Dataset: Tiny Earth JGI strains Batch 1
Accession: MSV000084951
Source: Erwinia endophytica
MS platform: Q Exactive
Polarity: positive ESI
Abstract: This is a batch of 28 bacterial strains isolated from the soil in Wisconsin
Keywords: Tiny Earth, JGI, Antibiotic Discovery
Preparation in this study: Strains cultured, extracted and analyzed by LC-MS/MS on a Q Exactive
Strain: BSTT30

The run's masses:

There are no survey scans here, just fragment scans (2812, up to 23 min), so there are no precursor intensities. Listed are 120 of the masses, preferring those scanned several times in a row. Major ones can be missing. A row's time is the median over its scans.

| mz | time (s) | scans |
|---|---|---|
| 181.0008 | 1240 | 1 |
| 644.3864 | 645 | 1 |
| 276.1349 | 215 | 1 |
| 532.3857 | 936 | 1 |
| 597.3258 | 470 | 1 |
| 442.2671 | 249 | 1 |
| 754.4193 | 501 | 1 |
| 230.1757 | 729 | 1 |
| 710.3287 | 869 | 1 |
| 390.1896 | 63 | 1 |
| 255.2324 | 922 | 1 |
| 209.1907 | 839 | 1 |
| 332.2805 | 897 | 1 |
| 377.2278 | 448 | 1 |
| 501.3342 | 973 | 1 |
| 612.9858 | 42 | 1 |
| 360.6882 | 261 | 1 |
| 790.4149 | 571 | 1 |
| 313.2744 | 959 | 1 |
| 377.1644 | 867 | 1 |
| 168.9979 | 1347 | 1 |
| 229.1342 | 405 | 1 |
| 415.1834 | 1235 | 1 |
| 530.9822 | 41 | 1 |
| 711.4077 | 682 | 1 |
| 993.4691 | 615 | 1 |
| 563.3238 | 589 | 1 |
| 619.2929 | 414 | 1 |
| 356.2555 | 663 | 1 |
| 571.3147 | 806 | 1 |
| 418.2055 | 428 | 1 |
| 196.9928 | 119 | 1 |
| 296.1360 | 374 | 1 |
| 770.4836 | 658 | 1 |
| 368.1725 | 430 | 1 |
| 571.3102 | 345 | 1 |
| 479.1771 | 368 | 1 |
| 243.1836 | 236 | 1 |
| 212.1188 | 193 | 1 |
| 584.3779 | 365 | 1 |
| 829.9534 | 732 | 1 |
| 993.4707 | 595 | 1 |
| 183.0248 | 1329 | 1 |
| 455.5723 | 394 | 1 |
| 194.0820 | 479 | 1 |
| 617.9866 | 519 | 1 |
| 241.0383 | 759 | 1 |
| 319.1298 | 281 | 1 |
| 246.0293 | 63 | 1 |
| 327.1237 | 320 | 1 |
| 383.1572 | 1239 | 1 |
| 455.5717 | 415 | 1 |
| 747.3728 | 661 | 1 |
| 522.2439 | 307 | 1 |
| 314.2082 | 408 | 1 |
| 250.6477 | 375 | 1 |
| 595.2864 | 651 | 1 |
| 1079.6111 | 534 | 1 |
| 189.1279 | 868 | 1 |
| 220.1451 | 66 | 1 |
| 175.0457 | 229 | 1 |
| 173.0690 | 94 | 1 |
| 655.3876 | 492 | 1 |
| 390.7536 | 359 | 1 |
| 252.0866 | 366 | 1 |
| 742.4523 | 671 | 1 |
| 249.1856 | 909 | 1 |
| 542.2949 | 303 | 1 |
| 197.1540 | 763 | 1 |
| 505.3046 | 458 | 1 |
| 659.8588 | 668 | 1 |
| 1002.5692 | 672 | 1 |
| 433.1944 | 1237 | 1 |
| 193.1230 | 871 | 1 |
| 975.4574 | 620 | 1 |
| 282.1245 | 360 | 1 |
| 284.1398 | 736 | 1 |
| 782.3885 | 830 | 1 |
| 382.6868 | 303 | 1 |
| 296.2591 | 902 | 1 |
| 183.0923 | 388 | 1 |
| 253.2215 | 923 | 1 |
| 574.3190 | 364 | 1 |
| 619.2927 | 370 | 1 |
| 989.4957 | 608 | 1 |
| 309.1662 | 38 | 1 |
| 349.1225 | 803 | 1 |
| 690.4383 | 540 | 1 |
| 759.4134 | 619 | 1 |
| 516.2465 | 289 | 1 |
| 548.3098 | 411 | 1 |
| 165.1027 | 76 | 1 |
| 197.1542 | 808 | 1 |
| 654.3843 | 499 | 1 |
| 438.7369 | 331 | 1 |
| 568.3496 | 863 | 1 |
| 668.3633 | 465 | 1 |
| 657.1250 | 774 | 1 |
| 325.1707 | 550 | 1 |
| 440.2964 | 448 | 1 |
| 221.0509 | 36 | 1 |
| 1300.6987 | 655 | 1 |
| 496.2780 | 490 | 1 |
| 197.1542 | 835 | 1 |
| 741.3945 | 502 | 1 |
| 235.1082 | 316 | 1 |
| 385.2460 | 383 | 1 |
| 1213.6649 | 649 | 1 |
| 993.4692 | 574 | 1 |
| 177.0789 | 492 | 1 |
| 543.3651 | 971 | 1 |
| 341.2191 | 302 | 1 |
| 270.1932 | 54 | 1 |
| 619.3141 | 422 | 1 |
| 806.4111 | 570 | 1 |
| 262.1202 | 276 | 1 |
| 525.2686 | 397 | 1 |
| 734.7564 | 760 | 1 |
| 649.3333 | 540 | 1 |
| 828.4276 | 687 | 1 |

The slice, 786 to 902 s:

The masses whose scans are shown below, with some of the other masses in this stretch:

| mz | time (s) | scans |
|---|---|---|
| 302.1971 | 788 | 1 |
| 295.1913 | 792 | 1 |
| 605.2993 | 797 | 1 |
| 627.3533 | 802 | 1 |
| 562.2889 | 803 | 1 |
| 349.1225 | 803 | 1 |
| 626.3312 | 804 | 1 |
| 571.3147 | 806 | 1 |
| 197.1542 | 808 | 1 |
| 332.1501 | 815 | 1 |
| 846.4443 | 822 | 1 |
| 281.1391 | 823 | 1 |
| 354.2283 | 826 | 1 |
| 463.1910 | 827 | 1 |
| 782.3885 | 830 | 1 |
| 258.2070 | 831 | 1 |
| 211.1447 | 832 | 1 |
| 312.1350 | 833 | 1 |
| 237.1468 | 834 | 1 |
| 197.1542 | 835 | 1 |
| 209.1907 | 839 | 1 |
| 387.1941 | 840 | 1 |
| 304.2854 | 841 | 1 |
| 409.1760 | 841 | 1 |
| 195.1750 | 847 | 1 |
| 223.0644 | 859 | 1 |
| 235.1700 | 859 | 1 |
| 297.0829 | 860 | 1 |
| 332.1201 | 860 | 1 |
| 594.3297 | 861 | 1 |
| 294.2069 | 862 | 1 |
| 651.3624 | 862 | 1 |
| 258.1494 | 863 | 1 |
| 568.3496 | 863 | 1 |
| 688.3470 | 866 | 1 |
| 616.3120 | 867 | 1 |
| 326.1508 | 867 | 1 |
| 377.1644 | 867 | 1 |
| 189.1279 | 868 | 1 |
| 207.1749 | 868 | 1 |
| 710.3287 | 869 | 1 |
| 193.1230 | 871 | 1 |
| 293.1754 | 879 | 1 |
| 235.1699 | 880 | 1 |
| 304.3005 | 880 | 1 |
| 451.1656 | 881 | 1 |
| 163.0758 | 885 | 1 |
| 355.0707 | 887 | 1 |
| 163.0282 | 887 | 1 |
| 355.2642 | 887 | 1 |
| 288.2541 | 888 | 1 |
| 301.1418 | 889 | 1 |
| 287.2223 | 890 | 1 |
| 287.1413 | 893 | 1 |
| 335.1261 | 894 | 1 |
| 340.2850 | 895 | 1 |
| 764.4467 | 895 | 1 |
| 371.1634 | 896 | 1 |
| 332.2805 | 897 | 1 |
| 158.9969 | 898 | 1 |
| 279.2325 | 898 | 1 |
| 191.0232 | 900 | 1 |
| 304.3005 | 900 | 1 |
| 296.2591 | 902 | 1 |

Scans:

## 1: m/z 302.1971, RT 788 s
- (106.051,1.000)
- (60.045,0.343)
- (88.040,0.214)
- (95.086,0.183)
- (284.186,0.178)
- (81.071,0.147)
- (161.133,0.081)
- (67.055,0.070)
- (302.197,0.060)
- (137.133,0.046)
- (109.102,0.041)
Ion C15H28NO5+, likely [M+H]+ of C15H27NO5; structure open.
Fragment ions:
60.045 = C2H6NO+
67.055 = C5H7+
81.071 = C6H9+
88.040 = C3H6NO2+
95.086 = C7H11+
106.051 = C3H8NO3+
109.102 = C8H13+
137.133 = C10H17+
161.133 = C12H17+
284.186 = C15H26NO4+ (loss of H2O)
302.197 = precursor

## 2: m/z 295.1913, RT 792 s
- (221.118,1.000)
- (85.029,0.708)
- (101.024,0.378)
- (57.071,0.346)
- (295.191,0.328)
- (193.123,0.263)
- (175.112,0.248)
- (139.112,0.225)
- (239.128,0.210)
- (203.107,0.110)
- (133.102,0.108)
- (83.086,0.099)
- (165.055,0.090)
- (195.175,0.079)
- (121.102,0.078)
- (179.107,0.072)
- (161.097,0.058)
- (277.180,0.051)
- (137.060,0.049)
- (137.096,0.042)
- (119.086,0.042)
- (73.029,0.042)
Ion C17H27O4+, likely [M+H]+ of C17H26O4; structure open.
Fragment ions:
57.071 = C4H9+
73.029 = C3H5O2+
83.086 = C6H11+
85.029 = C4H5O2+
101.024 = C4H5O3+
119.086 = C9H11+
121.102 = C9H13+
133.102 = C10H13+
137.060 = C8H9O2+
137.096 = C9H13O+
139.112 = C9H15O+
161.097 = C11H13O+
165.055 = C9H9O3+
175.112 = C12H15O+
179.107 = C11H15O2+
193.123 = C12H17O2+
195.175 = C13H23O+
221.118 = C13H17O3+ (loss of C4H10O)
239.128 = C13H19O4+ (loss of C4H8)
277.180 = C17H25O3+ (loss of H2O)
295.191 = precursor

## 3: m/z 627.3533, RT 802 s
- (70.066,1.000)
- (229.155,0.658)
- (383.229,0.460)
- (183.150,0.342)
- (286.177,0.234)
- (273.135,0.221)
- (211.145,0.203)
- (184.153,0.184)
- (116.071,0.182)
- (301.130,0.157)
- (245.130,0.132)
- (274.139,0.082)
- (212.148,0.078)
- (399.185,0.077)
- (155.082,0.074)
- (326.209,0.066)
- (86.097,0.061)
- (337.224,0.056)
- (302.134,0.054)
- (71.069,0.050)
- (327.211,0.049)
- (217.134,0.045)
[M+H]+ of C32H46N6O7; probably Isoleucine, L-prolyl-phenylalanyl-prolylglycyl-prolyl-, CCC(C)C(NC(=O)C1CCCN1C(=O)CNC(=O)C1CCCN1C(=O)C(Cc1ccccc1)NC(=O)C1CCCN1)C(=O)O or a near isomer.
Fragment ions:
70.066 = C4H8N+
86.097 = C5H12N+
116.071 = C5H10NO2+
155.082 = C7H11N2O2+
183.150 = C10H19N2O+
211.145 = C11H19N2O2+
217.134 = C13H17N2O+
229.155 = C11H21N2O3+
245.130 = C14H17N2O2+
273.135 = C14H17N4O2+
286.177 = C13H24N3O4+
301.130 = C15H17N4O3+
326.209 = C16H28N3O4+
327.211 = C25H27+
383.229 = C18H31N4O5+

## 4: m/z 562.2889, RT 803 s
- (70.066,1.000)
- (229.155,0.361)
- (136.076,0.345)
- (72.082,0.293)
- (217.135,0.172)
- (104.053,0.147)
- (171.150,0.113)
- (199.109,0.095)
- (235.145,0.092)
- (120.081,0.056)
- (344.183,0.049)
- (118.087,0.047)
By mass alone: 171.150 C9H19N2O+, 136.076 C8H10NO+, 120.081 C8H10N+. Commonly read as 136.076 (tyrosine immonium), though other structures fit. Formula: undetermined. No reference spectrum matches.

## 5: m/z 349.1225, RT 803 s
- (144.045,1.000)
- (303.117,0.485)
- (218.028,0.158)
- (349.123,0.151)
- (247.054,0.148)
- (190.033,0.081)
Ion C17H21N2O4S+, likely [M+H]+ of C17H20N2O4S; structure open.
Fragment ions:
144.045 = C9H6NO+
190.033 = C10H8NOS+
218.028 = C11H8NO2S+
247.054 = C12H11N2O2S+
303.117 = C16H19N2O2S+ (loss of CH2O2)
349.123 = precursor

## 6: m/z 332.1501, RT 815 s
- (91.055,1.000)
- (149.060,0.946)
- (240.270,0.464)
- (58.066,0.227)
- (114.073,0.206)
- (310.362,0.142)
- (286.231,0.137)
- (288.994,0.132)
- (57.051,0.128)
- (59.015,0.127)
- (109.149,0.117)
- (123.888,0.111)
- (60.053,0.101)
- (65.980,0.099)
Composition C18H22NO5+; not identified further. This ion alone may not settle the call.
Fragment ions:
91.055 = C7H7+
149.060 = C9H9O2+

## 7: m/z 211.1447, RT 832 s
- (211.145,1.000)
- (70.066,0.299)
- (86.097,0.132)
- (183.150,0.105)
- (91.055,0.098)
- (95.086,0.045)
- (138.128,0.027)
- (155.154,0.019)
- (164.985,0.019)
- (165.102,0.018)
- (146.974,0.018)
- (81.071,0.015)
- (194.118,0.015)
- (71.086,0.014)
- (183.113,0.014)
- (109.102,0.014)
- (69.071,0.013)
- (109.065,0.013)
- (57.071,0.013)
[M+H]+ of C11H18N2O2; probably Cyclo(proline-leucine), CC(C)CC1NC(=O)C2CCCN2C1=O or a near isomer.
Fragment ions:
57.071 = C4H9+
69.071 = C5H9+
70.066 = C4H8N+
71.086 = C5H11+
81.071 = C6H9+
86.097 = C5H12N+
91.055 = C7H7+
95.086 = C7H11+
109.065 = C7H9O+
109.102 = C8H13+
138.128 = C9H16N+ (loss of C2H3NO2)
155.154 = C9H19N2+ (loss of C2O2)
165.102 = C9H13N2O+ (loss of C2H6O)
183.113 = C9H15N2O2+ (loss of C2H4)
183.150 = C10H19N2O+ (loss of CO)
194.118 = C11H16NO2+ (loss of NH3)
211.145 = precursor

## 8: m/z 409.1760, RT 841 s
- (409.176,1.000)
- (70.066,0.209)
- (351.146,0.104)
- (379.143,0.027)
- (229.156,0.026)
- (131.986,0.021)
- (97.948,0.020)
Ion formula probably C21H26N2NaO5+. This ion alone may not settle the call.
Fragment ions:
70.066 = C4H8N+
229.156 = C11H21N2O3+
351.146 = C19H22NNaO4+•
409.176 = precursor

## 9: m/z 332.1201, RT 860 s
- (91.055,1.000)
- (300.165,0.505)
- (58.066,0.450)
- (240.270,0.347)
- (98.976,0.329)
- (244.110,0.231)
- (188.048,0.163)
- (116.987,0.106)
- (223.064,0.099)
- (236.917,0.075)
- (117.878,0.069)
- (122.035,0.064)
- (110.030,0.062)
By mass alone: 122.035 C5H4N3O+, 91.055 C7H7+. Commonly read as 91.055 (benzyl or tropylium), though other structures fit. Formula: undetermined. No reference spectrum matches.

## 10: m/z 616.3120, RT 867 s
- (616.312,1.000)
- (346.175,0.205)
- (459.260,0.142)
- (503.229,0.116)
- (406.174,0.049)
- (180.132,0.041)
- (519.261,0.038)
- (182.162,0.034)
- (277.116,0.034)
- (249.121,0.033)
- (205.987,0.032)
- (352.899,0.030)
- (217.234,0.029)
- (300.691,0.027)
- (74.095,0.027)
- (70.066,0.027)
Ion formula probably C32H43N5NaO6+.
Fragment ions:
70.066 = C4H8N+
277.116 = C9H17N4O6+
346.175 = C16H25N3NaO4+
503.229 = C26H32N4NaO5+
616.312 = precursor

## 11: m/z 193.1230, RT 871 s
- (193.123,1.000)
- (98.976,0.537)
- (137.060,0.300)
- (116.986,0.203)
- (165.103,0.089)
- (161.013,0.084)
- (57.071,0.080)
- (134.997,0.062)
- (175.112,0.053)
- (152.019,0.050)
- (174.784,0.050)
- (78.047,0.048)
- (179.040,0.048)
Ion formula probably C12H17O2+. Possibly formed in the source.

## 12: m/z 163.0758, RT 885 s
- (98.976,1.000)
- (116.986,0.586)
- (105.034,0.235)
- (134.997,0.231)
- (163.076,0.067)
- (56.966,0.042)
Reads as calcium adduct ion (CaC4H15N2O2+).

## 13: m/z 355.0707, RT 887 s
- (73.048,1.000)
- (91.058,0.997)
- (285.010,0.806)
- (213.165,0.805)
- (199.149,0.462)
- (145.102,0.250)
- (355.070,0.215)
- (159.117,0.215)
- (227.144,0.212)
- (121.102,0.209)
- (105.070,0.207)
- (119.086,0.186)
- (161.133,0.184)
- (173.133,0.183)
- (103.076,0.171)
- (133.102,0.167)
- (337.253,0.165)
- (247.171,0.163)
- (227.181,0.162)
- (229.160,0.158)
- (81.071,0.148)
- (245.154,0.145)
Likely siloxane background ion. A better scan would help confirm this.

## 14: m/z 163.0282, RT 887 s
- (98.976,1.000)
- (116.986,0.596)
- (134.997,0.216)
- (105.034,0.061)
Likely inorganic or metal-containing ion.

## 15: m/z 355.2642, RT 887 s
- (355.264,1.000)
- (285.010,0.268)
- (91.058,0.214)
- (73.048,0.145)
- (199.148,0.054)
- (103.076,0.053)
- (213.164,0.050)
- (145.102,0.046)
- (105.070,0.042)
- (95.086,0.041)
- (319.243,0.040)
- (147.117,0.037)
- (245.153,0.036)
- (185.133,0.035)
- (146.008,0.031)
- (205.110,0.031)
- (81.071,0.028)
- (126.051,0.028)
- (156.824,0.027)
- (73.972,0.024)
Composition C24H35O2+; not identified further. A better scan would help confirm this.

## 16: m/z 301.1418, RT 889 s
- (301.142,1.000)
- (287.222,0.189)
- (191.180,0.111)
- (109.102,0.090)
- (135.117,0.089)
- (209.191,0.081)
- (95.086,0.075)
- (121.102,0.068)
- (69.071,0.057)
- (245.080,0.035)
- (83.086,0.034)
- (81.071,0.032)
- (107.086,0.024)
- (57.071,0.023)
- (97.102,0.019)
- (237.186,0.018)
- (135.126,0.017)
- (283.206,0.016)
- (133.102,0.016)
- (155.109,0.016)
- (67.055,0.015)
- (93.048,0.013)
Composition C16H22NaO4+; not identified further. This ion alone may not settle the call.
Fragment ions:
57.071 = C4H9+
67.055 = C5H7+
69.071 = C5H9+
81.071 = C6H9+
83.086 = C6H11+
95.086 = C7H11+
97.102 = C7H13+
107.086 = C8H11+
109.102 = C8H13+
121.102 = C9H13+
133.102 = C10H13+
135.117 = C10H15+
245.080 = C12H14NaO4+ (loss of C4H8)
301.142 = precursor

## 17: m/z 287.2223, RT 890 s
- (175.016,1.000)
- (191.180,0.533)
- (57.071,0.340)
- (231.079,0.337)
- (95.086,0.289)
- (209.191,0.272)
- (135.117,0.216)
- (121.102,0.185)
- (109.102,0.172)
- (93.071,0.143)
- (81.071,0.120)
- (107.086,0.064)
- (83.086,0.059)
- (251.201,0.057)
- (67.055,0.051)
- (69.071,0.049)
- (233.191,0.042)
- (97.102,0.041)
Ion formula probably C16H31O4+.
Fragment ions:
57.071 = C4H9+
67.055 = C5H7+
69.071 = C5H9+
81.071 = C6H9+
83.086 = C6H11+
93.071 = C7H9+
95.086 = C7H11+
97.102 = C7H13+
107.086 = C8H11+
109.102 = C8H13+
121.102 = C9H13+
135.117 = C10H15+
191.180 = C14H23+
209.191 = C14H25O+ (loss of C2H6O3)
233.191 = C16H25O+ (loss of 3 H2O)
251.201 = C16H27O2+ (loss of 2 H2O)

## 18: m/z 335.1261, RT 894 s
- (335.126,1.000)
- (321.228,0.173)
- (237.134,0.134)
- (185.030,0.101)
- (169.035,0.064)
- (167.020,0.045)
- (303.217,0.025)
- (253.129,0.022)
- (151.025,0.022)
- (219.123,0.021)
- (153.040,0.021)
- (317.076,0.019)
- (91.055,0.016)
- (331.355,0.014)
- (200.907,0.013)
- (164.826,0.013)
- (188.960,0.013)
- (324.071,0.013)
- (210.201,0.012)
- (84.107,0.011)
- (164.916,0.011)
Composition C19H20NaO4+; not identified further. This ion alone may not settle the call.

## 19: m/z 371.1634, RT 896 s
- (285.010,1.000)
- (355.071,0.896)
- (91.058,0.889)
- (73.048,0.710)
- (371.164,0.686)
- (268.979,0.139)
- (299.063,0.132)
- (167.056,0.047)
Likely siloxane background ion.

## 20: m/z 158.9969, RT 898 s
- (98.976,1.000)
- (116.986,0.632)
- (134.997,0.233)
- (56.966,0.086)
Likely inorganic or metal-containing ion.

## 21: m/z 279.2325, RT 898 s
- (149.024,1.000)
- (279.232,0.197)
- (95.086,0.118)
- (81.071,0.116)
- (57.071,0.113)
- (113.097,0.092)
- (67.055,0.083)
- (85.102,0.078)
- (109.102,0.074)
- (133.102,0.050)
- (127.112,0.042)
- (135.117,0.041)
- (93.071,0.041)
Composition C18H31O2+; not identified further. Some main peaks are unassigned, so the spectrum may be mixed.

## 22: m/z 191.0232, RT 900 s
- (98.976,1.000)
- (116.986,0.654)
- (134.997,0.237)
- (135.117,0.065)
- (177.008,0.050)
Reads as calcium adduct ion (CaC5H11O5+).

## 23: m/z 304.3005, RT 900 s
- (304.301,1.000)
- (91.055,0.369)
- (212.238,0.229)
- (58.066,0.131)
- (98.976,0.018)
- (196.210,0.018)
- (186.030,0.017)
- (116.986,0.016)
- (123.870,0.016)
[M]+ of C21H38N; probably Benzododecinium, CCCCCCCCCCCC[N+](C)(C)Cc1ccccc1 or a near isomer.
Fragment ions:
58.066 = C3H8N+
91.055 = C7H7+
212.238 = C14H30N+ (loss of C7H8)
304.301 = precursor

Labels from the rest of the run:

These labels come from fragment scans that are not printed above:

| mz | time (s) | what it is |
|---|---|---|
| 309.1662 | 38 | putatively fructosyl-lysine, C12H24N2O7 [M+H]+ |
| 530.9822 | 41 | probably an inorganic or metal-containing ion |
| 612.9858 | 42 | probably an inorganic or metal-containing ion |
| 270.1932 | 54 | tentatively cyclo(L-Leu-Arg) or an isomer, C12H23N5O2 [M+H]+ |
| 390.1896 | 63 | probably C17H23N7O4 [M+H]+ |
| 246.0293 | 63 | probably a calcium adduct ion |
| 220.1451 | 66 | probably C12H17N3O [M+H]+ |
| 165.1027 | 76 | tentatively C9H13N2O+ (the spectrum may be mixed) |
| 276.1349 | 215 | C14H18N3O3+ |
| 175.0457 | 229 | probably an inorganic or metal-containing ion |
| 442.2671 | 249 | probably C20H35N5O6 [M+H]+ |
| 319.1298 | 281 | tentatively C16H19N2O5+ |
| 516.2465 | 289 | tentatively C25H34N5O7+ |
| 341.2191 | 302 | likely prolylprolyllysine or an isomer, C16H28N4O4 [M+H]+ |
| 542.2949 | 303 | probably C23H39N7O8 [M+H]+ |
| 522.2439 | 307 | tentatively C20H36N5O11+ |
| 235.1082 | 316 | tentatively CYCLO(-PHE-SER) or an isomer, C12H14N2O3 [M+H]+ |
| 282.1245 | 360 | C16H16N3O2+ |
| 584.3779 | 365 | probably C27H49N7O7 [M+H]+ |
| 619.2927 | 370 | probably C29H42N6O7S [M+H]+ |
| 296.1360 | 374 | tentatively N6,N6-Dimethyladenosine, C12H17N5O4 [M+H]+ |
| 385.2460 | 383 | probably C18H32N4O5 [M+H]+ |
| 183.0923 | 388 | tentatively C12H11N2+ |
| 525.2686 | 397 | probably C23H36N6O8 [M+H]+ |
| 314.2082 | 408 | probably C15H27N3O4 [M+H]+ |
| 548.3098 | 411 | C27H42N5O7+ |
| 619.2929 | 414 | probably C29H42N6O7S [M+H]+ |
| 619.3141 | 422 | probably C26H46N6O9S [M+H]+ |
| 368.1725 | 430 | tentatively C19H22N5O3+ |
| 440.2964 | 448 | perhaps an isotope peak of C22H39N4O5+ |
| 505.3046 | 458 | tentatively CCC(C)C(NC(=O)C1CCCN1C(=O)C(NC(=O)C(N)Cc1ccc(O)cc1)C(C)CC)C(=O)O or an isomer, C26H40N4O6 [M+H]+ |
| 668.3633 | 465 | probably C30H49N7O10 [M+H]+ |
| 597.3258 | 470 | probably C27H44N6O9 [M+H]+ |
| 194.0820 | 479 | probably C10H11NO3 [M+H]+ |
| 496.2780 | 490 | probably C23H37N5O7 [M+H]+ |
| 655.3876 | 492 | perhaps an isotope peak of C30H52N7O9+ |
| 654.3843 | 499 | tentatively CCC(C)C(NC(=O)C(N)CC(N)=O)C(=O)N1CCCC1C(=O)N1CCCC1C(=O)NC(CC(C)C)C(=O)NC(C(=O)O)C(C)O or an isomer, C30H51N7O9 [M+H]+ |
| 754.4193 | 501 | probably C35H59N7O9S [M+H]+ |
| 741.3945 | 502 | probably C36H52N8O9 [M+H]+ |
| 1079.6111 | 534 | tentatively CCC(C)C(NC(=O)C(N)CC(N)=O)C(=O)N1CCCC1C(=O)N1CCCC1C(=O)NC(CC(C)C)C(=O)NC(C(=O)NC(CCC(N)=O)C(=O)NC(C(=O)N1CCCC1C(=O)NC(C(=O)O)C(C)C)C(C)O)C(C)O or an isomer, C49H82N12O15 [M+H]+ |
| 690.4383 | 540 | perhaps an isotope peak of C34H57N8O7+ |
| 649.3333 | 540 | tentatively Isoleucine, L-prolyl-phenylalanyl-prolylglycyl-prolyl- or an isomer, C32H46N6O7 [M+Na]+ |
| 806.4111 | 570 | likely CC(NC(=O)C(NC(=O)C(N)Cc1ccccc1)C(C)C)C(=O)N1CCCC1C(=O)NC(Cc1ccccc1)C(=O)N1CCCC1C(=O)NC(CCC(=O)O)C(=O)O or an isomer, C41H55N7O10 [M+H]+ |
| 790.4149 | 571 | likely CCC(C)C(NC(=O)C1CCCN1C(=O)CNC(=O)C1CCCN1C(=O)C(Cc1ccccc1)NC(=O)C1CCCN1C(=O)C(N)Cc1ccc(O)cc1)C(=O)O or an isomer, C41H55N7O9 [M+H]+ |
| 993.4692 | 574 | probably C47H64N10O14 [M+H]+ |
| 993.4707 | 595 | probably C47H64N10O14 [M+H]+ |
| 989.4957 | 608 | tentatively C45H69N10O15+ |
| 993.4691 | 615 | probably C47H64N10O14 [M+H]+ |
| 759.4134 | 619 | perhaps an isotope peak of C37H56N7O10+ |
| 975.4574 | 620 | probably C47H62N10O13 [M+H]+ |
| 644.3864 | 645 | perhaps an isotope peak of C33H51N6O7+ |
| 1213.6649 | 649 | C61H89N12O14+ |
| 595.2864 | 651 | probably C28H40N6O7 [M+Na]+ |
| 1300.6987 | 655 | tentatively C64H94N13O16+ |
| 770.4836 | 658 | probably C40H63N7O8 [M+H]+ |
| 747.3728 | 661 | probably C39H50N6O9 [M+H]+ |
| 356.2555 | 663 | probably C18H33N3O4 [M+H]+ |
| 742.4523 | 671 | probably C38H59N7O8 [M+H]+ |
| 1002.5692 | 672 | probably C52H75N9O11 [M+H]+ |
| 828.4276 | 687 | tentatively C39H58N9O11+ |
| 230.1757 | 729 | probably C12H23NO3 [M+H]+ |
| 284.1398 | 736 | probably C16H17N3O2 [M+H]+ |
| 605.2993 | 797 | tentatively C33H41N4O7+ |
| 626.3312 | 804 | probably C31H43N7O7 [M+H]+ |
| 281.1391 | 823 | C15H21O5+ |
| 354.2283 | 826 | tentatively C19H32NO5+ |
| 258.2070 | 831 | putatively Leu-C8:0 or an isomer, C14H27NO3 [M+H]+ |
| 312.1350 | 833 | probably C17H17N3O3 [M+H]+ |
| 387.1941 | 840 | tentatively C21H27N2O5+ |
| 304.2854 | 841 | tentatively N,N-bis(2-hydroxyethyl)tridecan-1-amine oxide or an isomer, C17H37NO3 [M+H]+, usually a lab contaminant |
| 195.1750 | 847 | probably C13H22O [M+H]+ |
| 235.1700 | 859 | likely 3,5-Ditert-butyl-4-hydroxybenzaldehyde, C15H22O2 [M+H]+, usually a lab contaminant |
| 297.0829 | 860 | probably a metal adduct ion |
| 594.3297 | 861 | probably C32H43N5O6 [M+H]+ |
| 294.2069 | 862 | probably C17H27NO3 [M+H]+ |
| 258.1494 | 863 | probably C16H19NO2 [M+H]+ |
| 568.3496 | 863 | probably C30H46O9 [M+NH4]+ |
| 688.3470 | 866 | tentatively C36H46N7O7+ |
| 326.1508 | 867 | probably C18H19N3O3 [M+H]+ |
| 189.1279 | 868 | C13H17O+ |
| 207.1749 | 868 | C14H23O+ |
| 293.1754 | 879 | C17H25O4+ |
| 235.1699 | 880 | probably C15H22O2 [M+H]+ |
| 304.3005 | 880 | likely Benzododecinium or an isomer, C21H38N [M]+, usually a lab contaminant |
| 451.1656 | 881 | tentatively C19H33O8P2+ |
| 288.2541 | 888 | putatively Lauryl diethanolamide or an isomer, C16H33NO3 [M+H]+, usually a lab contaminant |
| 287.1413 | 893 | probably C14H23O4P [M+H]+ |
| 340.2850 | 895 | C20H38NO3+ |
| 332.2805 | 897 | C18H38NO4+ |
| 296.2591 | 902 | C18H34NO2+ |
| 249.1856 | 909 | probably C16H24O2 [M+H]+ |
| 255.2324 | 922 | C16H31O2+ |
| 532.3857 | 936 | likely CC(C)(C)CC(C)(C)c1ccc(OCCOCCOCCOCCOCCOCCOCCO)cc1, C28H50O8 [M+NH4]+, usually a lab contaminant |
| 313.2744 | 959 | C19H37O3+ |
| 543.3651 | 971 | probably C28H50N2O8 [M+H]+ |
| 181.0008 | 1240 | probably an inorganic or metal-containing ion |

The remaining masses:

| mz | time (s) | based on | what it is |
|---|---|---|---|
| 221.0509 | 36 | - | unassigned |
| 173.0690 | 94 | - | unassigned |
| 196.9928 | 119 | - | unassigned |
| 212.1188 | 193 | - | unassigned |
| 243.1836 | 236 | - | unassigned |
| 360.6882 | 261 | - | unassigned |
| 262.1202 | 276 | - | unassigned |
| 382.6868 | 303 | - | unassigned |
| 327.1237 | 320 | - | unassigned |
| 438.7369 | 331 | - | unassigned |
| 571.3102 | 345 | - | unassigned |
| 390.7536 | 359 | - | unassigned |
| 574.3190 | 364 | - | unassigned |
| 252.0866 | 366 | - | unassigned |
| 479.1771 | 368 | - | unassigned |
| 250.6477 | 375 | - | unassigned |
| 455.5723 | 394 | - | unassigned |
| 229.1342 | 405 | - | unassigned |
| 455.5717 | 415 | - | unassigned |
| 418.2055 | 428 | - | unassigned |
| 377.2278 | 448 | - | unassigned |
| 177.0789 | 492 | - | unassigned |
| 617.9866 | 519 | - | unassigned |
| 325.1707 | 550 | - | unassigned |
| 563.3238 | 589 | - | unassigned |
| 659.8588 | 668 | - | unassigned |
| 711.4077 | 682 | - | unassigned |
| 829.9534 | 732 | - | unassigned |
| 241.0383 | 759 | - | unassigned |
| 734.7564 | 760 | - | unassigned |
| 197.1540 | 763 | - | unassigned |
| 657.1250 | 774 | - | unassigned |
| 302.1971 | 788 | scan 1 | probably C15H27NO5 [M+H]+ |
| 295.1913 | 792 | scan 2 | probably C17H26O4 [M+H]+ |
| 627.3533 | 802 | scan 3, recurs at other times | likely Isoleucine, L-prolyl-phenylalanyl-prolylglycyl-prolyl- or an isomer, C32H46N6O7 [M+H]+ (perhaps background, or a peak's tail) |
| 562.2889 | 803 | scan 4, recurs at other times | unassigned (perhaps background, or a peak's tail) |
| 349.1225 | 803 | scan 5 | probably C17H20N2O4S [M+H]+ |
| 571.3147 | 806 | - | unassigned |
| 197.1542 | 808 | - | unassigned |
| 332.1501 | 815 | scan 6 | probably C18H22NO5+ |
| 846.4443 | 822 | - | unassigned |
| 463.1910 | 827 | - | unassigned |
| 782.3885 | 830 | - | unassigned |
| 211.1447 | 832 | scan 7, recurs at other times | likely Cyclo(proline-leucine) or an isomer, C11H18N2O2 [M+H]+ (perhaps background, or a peak's tail) |
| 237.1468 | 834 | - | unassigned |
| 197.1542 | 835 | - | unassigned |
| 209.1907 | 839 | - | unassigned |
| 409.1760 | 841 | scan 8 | tentatively C21H26N2NaO5+ |
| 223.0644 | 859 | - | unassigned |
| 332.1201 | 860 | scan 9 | unassigned |
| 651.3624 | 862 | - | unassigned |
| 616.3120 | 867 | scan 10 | tentatively C32H43N5NaO6+ |
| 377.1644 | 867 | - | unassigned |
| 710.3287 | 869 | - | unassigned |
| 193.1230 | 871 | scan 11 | tentatively C12H17O2+ |
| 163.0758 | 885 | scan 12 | probably a calcium adduct ion |
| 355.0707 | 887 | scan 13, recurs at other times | probably a siloxane background ion (perhaps background, or a peak's tail) |
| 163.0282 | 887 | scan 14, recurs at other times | probably an inorganic or metal-containing ion (perhaps background, or a peak's tail) |
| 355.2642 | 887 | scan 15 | probably C24H35O2+ |
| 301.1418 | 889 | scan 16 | probably C16H22NaO4+ |
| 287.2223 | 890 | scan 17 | tentatively C16H31O4+ |
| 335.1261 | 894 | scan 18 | probably C19H20NaO4+ |
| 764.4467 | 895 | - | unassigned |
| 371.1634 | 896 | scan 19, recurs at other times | probably a siloxane background ion (perhaps background, or a peak's tail) |
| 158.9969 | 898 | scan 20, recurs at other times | probably an inorganic or metal-containing ion (perhaps background, or a peak's tail) |
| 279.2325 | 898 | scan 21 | probably C18H31O2+ (the spectrum may be mixed) |
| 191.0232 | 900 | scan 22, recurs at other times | probably a calcium adduct ion (perhaps background, or a peak's tail) |
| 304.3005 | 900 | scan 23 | likely Benzododecinium or an isomer, C21H38N [M]+, usually a lab contaminant |
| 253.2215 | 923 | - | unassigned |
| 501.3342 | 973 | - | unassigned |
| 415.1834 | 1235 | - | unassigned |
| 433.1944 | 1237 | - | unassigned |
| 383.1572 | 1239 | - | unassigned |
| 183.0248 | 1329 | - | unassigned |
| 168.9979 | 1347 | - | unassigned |